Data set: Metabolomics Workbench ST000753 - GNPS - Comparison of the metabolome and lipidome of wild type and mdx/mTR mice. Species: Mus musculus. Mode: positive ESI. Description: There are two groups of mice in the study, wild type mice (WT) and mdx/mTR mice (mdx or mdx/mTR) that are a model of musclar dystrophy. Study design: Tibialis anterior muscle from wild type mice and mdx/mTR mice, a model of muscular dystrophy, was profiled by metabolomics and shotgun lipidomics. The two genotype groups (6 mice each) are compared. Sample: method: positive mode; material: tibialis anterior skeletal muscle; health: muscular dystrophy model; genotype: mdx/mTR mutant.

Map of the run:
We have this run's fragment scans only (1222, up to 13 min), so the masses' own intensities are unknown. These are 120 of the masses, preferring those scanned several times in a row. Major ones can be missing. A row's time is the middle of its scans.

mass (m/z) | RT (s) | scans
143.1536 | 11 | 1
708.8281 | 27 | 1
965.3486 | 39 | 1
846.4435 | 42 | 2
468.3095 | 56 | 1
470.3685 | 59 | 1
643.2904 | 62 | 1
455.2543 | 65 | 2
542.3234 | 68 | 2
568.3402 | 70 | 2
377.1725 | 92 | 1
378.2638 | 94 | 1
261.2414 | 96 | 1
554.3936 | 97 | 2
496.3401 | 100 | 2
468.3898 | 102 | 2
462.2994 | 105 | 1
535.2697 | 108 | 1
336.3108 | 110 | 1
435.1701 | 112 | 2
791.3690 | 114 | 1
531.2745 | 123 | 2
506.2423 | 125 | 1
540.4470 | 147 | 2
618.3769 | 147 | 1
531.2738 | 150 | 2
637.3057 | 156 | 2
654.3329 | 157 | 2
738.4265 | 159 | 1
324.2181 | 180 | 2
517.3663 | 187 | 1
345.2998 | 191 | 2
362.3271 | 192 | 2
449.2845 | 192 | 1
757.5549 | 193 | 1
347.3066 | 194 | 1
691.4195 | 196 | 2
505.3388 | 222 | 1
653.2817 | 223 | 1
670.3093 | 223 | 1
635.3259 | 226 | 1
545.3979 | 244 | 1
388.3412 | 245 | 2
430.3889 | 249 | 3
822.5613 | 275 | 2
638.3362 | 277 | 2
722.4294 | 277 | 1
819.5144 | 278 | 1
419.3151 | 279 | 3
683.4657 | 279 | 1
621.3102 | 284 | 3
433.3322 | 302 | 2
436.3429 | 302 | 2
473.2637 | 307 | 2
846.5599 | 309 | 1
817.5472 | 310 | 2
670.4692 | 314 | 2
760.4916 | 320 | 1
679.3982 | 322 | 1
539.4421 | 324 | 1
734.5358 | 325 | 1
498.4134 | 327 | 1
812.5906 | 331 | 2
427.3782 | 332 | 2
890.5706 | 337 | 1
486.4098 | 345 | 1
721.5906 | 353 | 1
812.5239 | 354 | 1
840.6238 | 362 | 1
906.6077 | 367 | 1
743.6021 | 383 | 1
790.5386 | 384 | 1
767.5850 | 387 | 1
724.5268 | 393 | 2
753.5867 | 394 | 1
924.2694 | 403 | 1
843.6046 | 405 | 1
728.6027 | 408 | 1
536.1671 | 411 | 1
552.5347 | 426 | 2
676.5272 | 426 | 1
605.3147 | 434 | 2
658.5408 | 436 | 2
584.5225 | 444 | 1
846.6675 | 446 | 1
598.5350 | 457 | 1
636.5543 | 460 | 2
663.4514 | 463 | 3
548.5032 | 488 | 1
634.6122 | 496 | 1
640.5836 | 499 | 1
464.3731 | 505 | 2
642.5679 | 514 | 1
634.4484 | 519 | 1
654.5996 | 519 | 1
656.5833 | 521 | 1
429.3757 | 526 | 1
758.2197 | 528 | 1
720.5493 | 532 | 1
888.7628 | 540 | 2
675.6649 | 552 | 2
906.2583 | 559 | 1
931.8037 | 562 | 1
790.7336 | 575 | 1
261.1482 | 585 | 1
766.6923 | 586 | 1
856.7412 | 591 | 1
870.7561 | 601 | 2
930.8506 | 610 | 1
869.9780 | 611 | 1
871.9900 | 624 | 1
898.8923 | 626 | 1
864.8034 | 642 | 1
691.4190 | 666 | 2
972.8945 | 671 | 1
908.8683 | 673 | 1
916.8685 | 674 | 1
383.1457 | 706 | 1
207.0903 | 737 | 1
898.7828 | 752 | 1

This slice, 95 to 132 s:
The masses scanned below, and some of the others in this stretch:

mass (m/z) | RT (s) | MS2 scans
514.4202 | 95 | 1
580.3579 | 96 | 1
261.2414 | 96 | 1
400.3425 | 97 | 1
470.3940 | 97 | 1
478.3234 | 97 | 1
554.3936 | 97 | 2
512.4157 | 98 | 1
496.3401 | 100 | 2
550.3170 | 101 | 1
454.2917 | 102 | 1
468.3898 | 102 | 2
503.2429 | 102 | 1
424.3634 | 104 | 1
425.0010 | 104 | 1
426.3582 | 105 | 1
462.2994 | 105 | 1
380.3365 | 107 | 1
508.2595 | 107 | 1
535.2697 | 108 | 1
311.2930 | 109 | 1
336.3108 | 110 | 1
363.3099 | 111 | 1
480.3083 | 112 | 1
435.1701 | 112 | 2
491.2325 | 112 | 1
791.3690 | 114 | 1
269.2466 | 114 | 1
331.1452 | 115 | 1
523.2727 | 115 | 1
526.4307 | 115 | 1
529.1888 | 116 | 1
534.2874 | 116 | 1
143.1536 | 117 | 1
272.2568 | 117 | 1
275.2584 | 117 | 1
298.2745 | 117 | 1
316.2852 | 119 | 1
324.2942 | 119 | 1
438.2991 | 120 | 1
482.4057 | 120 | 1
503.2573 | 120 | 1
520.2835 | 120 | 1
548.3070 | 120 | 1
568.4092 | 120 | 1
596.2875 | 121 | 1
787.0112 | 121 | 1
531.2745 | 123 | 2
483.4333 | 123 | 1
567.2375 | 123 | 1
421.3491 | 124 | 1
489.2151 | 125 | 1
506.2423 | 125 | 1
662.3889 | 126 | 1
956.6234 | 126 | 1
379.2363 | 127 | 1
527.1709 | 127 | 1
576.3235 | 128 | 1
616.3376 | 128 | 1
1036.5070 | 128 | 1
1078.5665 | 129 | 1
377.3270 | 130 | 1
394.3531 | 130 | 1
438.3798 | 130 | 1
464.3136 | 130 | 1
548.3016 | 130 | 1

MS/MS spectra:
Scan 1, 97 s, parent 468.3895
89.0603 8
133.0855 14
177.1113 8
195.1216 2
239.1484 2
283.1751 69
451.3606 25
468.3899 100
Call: Likely formula C24H50O7 ([M+NH4]+, ion C24H54NO7+).
Peak formulas, by exact mass: 283.1751 = C12H27O7+; 451.3606 = C24H51O7+ loss of NH3; 468.3899 = precursor
Chance of each structure for C24H50O7 [M+NH4]+: 0.45 Hexaethylene glycol monododecyl ether, CCCCCCCCCCCCOCCOCCOCCOCCOCCOCCO; 0.04 CCCCCCCCCCC(C)OCCOCCOCCOCCOCCOCCO (in silico); 0.03 CCCCCCCC(CCCC)OCCOCCOCCOCCOCCOCCO; 0.48 none of these

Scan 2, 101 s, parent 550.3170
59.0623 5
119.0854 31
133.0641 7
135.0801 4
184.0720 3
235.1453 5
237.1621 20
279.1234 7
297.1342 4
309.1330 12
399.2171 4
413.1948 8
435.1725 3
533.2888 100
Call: Losses from the precursor: NH3 to 533.2888. Fragments with one fitting formula: 119.0854 C9H11+. Tentative formulas, best first: C28H49NNaO6S+ 0.16; C25H48N3O8S+ 0.15. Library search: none.

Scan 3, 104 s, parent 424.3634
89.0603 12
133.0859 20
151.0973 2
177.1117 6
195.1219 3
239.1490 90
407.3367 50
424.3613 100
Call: Likely Laureth-5, CCCCCCCCCCCCOCCOCCOCCOCCOCCO or a close isomer (C22H46O6, [M+NH4]+).
Peak formulas, by exact mass: 239.1490 = C10H23O6+; 407.3367 = C22H47O6+ loss of NH3; 424.3613 = precursor

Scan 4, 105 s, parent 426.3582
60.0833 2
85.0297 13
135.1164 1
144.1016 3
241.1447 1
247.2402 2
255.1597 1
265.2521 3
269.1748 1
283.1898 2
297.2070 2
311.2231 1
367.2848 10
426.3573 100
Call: [M+H]+ of CAR 18:1, C25H47NO4 (rule-based lipid annotation). Double-bond position and branching are not determined.
Peak formulas, by exact mass: 135.1164 = C10H15+; 144.1016 = C7H14NO2+; 241.1447 = C13H21O4+; 247.2402 = C18H31+; 255.1597 = C14H23O4+; 265.2521 = C18H33O+; 269.1748 = C15H25O4+; 283.1898 = C16H27O4+; 297.2070 = C17H29O4+; 311.2231 = C18H31O4+; 367.2848 = C22H39O4+ loss of C3H9N; 426.3573 = precursor

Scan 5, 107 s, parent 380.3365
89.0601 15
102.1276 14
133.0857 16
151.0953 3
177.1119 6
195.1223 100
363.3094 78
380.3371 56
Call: Likely 3,6,9,12-Tetraoxatetracosan-1-ol, CCCCCCCCCCCCOCCOCCOCCOCCO or a close isomer (C20H42O5, [M+NH4]+).
Peak formulas, by exact mass: 195.1223 = C8H19O5+; 363.3094 = C20H43O5+ loss of NH3; 380.3371 = precursor

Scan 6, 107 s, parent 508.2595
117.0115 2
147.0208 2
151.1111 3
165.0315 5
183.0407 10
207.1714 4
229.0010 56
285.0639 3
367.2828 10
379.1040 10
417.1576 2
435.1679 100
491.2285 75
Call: Best ion formula, uncertain: C23H44NO7P2+.
Peak formulas, by exact mass: 165.0315 = C5H10O4P+; 229.0010 = C5H11O6P2+; 367.2828 = C22H39O4+; 379.1040 = C15H25O7P2+; 435.1679 = C19H33O7P2+ loss of C4H11N; 491.2285 = C23H41O7P2+ loss of NH3

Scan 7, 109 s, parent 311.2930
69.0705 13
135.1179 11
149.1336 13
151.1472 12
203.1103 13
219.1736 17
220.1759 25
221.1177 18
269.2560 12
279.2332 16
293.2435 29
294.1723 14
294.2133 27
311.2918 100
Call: Fragments with one fitting formula: 69.0705 C5H9+. No confident formula. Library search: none.

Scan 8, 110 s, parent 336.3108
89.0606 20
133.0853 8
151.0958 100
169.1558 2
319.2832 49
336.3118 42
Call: Likely Triethylene Glycol Monododecyl Ether, CCCCCCCCCCCCOCCOCCOCCO or a close isomer (C18H38O4, [M+NH4]+).
Peak formulas, by exact mass: 151.0958 = C6H15O4+; 319.2832 = C18H39O4+ loss of NH3; 336.3118 = precursor

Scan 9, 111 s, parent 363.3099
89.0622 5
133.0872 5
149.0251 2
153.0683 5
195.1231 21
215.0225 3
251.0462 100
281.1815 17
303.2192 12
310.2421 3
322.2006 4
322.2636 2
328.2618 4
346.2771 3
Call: Appears at about the same time as scan 5, and together they fit one molecule, C20H42O5, as [M+NH4]+ there and [M+H]+ here. That would make the ion C20H43O5+.

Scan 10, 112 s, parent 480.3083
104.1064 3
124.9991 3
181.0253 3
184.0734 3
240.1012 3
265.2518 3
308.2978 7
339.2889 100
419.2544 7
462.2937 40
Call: Fragments are those of a lysophosphatidylethanolamine. Mass fits LPE 18:1, C23H46NO7P, as [M+H]+.
Peak formulas, by exact mass: 339.2889 = C21H39O3+; 419.2544 = C21H40O6P+ loss of C2H7NO; 462.2937 = C23H45NO6P+ loss of H2O

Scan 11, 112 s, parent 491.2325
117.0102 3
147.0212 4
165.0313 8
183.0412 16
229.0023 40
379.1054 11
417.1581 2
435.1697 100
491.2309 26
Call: Best ion formula, uncertain: C23H41O7P2+.
Peak formulas, by exact mass: 165.0313 = C5H10O4P+; 229.0023 = C5H11O6P2+; 379.1054 = C15H25O7P2+; 435.1697 = C19H33O7P2+ loss of C4H8; 491.2309 = precursor

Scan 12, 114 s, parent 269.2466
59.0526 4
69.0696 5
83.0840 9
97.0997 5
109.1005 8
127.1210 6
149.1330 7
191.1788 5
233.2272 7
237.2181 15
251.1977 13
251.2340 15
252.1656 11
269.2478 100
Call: Fragments with one fitting formula: 69.0696 C5H9+. No confident formula. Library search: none.

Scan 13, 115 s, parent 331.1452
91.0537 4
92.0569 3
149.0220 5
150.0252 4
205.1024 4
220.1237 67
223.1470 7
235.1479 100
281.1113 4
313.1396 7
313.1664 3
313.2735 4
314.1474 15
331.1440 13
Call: Tentative formulas, best first: C18H20FN2O3+ 0.26; C21H19N2O2+ 0.08. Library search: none.

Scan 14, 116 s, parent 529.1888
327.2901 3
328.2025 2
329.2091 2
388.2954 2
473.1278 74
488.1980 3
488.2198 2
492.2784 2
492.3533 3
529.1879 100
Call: Losses from the precursor: C4H8 to 473.1278. Tentative formulas, best first: C28H33O8S+ 0.14. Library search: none.

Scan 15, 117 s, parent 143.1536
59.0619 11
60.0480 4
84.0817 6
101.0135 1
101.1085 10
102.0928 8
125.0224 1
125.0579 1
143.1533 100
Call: Best ion formula, uncertain: C8H19N2+. The call may need more than this one scan.

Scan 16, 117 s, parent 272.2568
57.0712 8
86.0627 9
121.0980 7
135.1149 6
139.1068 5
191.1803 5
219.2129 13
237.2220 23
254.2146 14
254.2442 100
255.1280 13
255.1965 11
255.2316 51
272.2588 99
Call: Best ion formula, uncertain: C16H34NO2+. A better scan would help confirm this.

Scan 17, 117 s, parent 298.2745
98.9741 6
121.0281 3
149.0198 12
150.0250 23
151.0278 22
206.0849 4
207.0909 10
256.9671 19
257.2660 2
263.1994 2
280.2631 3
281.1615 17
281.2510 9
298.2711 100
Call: Best ion formula, uncertain: C18H36NO2+.

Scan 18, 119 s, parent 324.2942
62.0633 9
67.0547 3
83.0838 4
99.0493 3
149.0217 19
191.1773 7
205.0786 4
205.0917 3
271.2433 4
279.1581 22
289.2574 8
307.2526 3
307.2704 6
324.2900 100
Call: Losses from the precursor: H2O + NH3 to 289.2574. Fragments with one fitting formula: 67.0547 C5H7+. No confident formula. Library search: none.

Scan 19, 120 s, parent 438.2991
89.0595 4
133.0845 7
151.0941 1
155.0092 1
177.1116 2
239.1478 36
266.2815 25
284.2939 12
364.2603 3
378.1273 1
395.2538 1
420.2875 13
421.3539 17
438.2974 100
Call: Best ion formula, uncertain: C21H45NO6P+.

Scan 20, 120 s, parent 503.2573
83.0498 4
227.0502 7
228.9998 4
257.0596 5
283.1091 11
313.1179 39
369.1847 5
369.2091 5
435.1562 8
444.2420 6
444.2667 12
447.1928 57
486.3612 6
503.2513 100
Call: Losses from the precursor: C4H8 to 447.1928. Fragments with one fitting formula: 83.0498 C5H7O+. No confident formula. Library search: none.

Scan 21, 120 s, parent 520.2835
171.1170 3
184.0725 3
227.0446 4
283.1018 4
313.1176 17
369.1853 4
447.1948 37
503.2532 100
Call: Tentative formulas, best first: C27H42N3O5S+ 0.33. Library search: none.

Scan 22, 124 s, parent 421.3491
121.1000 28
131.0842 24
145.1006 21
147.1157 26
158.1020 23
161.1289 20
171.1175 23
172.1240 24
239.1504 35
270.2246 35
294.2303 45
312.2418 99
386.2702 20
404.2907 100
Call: Best ion formula, uncertain: C23H49O6+. A better scan would help confirm this.

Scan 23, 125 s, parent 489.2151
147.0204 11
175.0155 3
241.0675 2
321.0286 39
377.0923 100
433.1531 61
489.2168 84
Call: Best ion formula, uncertain: C23H39O7P2+. This ion alone may not settle the call.
Peak formulas, by exact mass: 147.0204 = C5H8O3P+; 321.0286 = C11H15O7P2+; 377.0923 = C15H23O7P2+; 433.1531 = C19H31O7P2+ loss of C4H8; 489.2168 = precursor

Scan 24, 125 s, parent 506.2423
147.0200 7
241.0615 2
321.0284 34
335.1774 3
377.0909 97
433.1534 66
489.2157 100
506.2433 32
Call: Likely formula C23H38O7P2 ([M+NH4]+, ion C23H42NO7P2+).
Peak formulas, by exact mass: 147.0200 = C5H8O3P+; 321.0284 = C11H15O7P2+; 377.0909 = C15H23O7P2+; 433.1534 = C19H31O7P2+ loss of C4H11N; 489.2157 = C23H39O7P2+ loss of NH3; 506.2433 = precursor
Chance of each structure for C23H38O7P2 [M+NH4]+: 0.18 CC(C)(C)c1cc(C(C)(C)C)c(OP2OCC3(CO2)COP(=O)(O)OC3)c(C(C)(C)C)c1 (in silico); 0.82 none of these

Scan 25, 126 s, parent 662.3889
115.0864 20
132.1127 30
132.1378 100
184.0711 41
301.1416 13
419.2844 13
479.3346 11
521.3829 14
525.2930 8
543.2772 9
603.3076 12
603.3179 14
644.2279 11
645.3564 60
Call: Losses from the precursor: C3H9N to 603.3179. Fragments with one fitting formula: 132.1378 C7H18NO+, 132.1127 C5H14N3O+, 115.0864 C5H11N2O+. No confident formula. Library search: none.

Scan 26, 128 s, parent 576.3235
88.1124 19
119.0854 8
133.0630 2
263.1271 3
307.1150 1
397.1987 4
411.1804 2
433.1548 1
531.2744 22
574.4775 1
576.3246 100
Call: Fragments with one fitting formula: 119.0854 C9H11+, 88.1124 C5H14N+. No confident formula. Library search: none.

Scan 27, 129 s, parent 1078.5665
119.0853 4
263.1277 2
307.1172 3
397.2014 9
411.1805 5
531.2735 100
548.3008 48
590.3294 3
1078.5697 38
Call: Best ion formula, uncertain: C66H80NO12+. This ion alone may not settle the call. Much of the strong signal is not assigned to this ion.

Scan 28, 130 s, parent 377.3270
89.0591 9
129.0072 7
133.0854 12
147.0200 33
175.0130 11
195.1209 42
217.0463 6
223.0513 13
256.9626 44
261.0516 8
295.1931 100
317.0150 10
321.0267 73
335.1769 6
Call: Best ion formula, uncertain: C21H45O5+.

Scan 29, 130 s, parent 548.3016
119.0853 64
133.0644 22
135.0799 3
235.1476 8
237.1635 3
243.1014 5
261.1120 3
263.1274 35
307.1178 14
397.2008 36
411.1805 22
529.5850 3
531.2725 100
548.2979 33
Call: Likely formula C33H38O6 ([M+NH4]+, ion C33H42NO6+).
Peak formulas, by exact mass: 119.0853 = C9H11+; 133.0644 = C9H9O+; 235.1476 = C18H19+; 243.1014 = C15H15O3+; 263.1274 = C15H19O4+; 307.1178 = C16H19O6+; 397.2008 = C24H29O5+; 411.1805 = C24H27O6+; 531.2725 = C33H39O6+ loss of NH3; 548.2979 = precursor

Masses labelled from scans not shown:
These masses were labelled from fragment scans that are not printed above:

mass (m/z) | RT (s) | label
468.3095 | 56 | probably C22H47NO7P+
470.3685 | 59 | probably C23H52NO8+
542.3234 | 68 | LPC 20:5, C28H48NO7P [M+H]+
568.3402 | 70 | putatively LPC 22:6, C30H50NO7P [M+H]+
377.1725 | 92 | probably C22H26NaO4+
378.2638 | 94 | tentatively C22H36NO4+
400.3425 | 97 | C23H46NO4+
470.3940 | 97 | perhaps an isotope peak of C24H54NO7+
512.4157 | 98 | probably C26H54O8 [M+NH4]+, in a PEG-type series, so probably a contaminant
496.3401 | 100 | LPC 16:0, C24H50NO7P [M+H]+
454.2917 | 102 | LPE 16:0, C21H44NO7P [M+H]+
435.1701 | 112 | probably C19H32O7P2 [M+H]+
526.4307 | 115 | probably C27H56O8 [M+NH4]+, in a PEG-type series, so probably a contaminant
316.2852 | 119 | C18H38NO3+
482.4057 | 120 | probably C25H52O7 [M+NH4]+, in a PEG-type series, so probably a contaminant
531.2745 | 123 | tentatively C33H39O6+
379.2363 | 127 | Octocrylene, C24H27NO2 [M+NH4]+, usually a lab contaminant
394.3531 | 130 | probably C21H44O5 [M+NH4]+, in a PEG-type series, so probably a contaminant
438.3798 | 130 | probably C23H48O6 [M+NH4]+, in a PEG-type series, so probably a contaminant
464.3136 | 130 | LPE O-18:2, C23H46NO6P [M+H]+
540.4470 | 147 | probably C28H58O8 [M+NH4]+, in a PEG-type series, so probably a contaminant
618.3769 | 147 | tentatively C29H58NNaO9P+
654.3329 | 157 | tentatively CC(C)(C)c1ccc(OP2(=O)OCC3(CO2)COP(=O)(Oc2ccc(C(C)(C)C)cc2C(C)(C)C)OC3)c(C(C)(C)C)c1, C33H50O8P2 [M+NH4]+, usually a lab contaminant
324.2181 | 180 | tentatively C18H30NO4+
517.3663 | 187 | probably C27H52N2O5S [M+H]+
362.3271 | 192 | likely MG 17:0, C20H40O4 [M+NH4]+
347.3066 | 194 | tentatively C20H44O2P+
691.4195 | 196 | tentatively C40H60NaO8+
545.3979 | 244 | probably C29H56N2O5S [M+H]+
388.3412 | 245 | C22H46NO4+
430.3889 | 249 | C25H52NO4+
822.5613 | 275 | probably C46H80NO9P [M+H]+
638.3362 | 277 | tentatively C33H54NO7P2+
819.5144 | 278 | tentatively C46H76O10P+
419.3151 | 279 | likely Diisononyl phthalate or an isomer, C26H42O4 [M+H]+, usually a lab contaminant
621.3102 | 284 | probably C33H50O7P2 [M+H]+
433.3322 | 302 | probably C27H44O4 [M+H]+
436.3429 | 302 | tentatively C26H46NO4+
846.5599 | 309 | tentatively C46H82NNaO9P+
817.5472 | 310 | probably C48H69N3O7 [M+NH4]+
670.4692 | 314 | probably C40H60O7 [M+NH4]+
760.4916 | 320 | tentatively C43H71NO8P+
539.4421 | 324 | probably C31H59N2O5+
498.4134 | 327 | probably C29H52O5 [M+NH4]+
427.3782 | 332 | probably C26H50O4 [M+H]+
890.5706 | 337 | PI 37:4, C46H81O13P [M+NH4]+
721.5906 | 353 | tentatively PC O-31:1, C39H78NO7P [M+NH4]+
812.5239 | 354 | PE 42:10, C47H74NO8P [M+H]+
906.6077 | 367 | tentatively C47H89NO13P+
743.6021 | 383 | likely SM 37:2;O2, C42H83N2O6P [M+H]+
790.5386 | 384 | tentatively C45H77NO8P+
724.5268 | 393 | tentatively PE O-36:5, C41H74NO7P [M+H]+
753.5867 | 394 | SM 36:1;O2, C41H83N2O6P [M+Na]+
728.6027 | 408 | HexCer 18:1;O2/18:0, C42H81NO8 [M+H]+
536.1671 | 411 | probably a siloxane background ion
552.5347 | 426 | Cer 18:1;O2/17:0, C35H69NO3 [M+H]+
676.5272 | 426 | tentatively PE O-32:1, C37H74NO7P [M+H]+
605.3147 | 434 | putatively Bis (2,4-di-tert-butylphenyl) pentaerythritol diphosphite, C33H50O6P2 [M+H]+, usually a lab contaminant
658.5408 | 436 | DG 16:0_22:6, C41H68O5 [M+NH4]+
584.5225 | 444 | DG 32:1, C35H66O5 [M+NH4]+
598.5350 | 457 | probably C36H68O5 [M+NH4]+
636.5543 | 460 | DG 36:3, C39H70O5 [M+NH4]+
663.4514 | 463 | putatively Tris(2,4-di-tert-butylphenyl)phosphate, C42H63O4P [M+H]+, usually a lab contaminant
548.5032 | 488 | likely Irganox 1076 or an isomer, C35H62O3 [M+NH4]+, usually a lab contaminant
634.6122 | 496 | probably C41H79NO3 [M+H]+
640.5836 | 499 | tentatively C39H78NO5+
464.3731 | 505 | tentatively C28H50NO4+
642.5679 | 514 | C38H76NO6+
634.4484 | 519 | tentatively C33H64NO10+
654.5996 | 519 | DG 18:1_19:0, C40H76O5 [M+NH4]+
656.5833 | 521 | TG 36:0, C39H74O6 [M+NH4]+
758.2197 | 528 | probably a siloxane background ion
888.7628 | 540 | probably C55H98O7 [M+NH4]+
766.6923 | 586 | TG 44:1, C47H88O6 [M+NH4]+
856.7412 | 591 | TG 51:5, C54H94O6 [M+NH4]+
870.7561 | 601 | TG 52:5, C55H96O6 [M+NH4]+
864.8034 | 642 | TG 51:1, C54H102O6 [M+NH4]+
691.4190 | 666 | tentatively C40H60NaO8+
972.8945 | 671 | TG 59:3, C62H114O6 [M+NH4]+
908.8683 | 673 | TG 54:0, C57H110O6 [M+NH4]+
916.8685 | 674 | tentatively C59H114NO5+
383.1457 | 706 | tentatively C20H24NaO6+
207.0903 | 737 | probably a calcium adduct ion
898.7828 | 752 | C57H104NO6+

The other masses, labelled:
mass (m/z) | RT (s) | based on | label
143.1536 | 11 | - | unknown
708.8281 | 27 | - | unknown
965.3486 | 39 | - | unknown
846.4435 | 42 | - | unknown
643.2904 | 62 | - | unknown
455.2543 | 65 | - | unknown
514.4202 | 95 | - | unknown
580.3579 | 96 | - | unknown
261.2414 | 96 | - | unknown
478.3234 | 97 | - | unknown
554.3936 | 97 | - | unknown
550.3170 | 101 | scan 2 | unknown
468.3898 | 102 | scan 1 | probably C24H50O7 [M+NH4]+, in a PEG-type series, so probably a contaminant
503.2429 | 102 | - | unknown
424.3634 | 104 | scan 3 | likely Laureth-5 or an isomer, C22H46O6 [M+NH4]+, usually a lab contaminant
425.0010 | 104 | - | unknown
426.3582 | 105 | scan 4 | CAR 18:1, C25H47NO4 [M+H]+
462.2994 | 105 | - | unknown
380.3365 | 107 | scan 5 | likely 3,6,9,12-Tetraoxatetracosan-1-ol or an isomer, C20H42O5 [M+NH4]+, usually a lab contaminant
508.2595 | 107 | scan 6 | tentatively C23H44NO7P2+
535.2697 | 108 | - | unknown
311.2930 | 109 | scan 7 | unknown
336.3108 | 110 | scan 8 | likely Triethylene Glycol Monododecyl Ether or an isomer, C18H38O4 [M+NH4]+, usually a lab contaminant
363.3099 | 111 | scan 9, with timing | probably [M+H]+ of the molecule that gives 380.3365 (likely 3,6,9,12-Tetraoxatetracosan-1-ol or an isomer), usually a lab contaminant
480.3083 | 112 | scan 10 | LPE 18:1, C23H46NO7P [M+H]+
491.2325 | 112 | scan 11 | tentatively C23H41O7P2+
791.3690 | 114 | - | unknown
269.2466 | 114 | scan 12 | unknown
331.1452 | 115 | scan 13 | unknown
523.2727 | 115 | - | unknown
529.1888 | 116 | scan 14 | unknown
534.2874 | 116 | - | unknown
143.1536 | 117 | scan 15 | tentatively C8H19N2+
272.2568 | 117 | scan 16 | tentatively C16H34NO2+
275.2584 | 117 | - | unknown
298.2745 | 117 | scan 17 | tentatively C18H36NO2+
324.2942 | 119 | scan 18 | unknown
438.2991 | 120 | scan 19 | tentatively C21H45NO6P+
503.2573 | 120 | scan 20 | unknown
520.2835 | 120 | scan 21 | unknown
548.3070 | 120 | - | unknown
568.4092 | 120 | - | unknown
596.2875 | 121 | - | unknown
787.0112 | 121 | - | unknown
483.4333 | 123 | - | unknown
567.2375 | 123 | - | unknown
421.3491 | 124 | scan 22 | tentatively C23H49O6+
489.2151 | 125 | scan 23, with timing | probably [M+H]+ of the molecule that gives 506.2423 (C23H38O7P2)
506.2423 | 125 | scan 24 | probably C23H38O7P2 [M+NH4]+
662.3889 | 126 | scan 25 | unknown
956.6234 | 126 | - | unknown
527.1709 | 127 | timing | probably [M+K]+ of the molecule that gives 506.2423 (C23H38O7P2)
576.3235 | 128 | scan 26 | unknown
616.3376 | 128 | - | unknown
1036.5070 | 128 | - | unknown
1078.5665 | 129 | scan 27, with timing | probably [2M+NH4]+ of the molecule that gives 548.3016 (C33H38O6)
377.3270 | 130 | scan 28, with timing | probably [M+H]+ of the molecule that gives 394.3531 (C21H44O5), in a PEG-type series, so probably a contaminant
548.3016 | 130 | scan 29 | probably C33H38O6 [M+NH4]+
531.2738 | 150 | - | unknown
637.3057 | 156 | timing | probably [M+H]+ of the molecule that gives 654.3329 (C33H50O8P2), usually a lab contaminant
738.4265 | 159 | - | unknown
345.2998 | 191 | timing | probably [M+H]+ of the molecule that gives 362.3271 (likely MG 17:0)
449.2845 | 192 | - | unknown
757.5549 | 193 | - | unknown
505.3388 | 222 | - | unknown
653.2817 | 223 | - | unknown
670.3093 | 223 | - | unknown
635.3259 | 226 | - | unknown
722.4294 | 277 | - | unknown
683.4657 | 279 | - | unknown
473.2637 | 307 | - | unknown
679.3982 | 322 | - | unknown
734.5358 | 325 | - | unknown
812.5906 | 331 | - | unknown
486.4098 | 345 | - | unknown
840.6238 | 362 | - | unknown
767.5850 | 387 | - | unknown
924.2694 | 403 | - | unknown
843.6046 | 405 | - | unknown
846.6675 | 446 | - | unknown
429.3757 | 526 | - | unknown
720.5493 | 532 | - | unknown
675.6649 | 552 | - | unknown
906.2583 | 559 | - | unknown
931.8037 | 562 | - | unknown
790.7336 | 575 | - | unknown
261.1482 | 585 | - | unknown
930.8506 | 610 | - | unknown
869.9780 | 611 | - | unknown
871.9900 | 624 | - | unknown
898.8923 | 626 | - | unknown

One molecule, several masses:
- At 107 s, 2 masses probably come from one molecule, likely 3,6,9,12-Tetraoxatetracosan-1-ol or an isomer (C20H42O5), usually a lab contaminant: 380.3365 [M+NH4]+ and 363.3099 [M+H]+.
- At 125 s, 3 masses probably come from one molecule, C23H38O7P2: 506.2423 [M+NH4]+, 489.2151 [M+H]+ and 527.1709 [M+K]+.
- At 130 s, 2 masses probably come from one molecule, C21H44O5, in a PEG-type series, so probably a contaminant: 394.3531 [M+NH4]+ and 377.3270 [M+H]+.
- At 130 s, 2 masses probably come from one molecule, C33H38O6: 548.3016 [M+NH4]+ and 1078.5665 [2M+NH4]+.
- At 157 s, 2 masses probably come from one molecule, tentatively CC(C)(C)c1ccc(OP2(=O)OCC3(CO2)COP(=O)(Oc2ccc(C(C)(C)C)cc2C(C)(C)C)OC3)c(C(C)(C)C)c1 (C33H50O8P2), usually a lab contaminant: 654.3329 [M+NH4]+ and 637.3057 [M+H]+.
- At 192 s, 2 masses probably come from one molecule, likely MG 17:0 (C20H40O4): 362.3271 [M+NH4]+ and 345.2998 [M+H]+.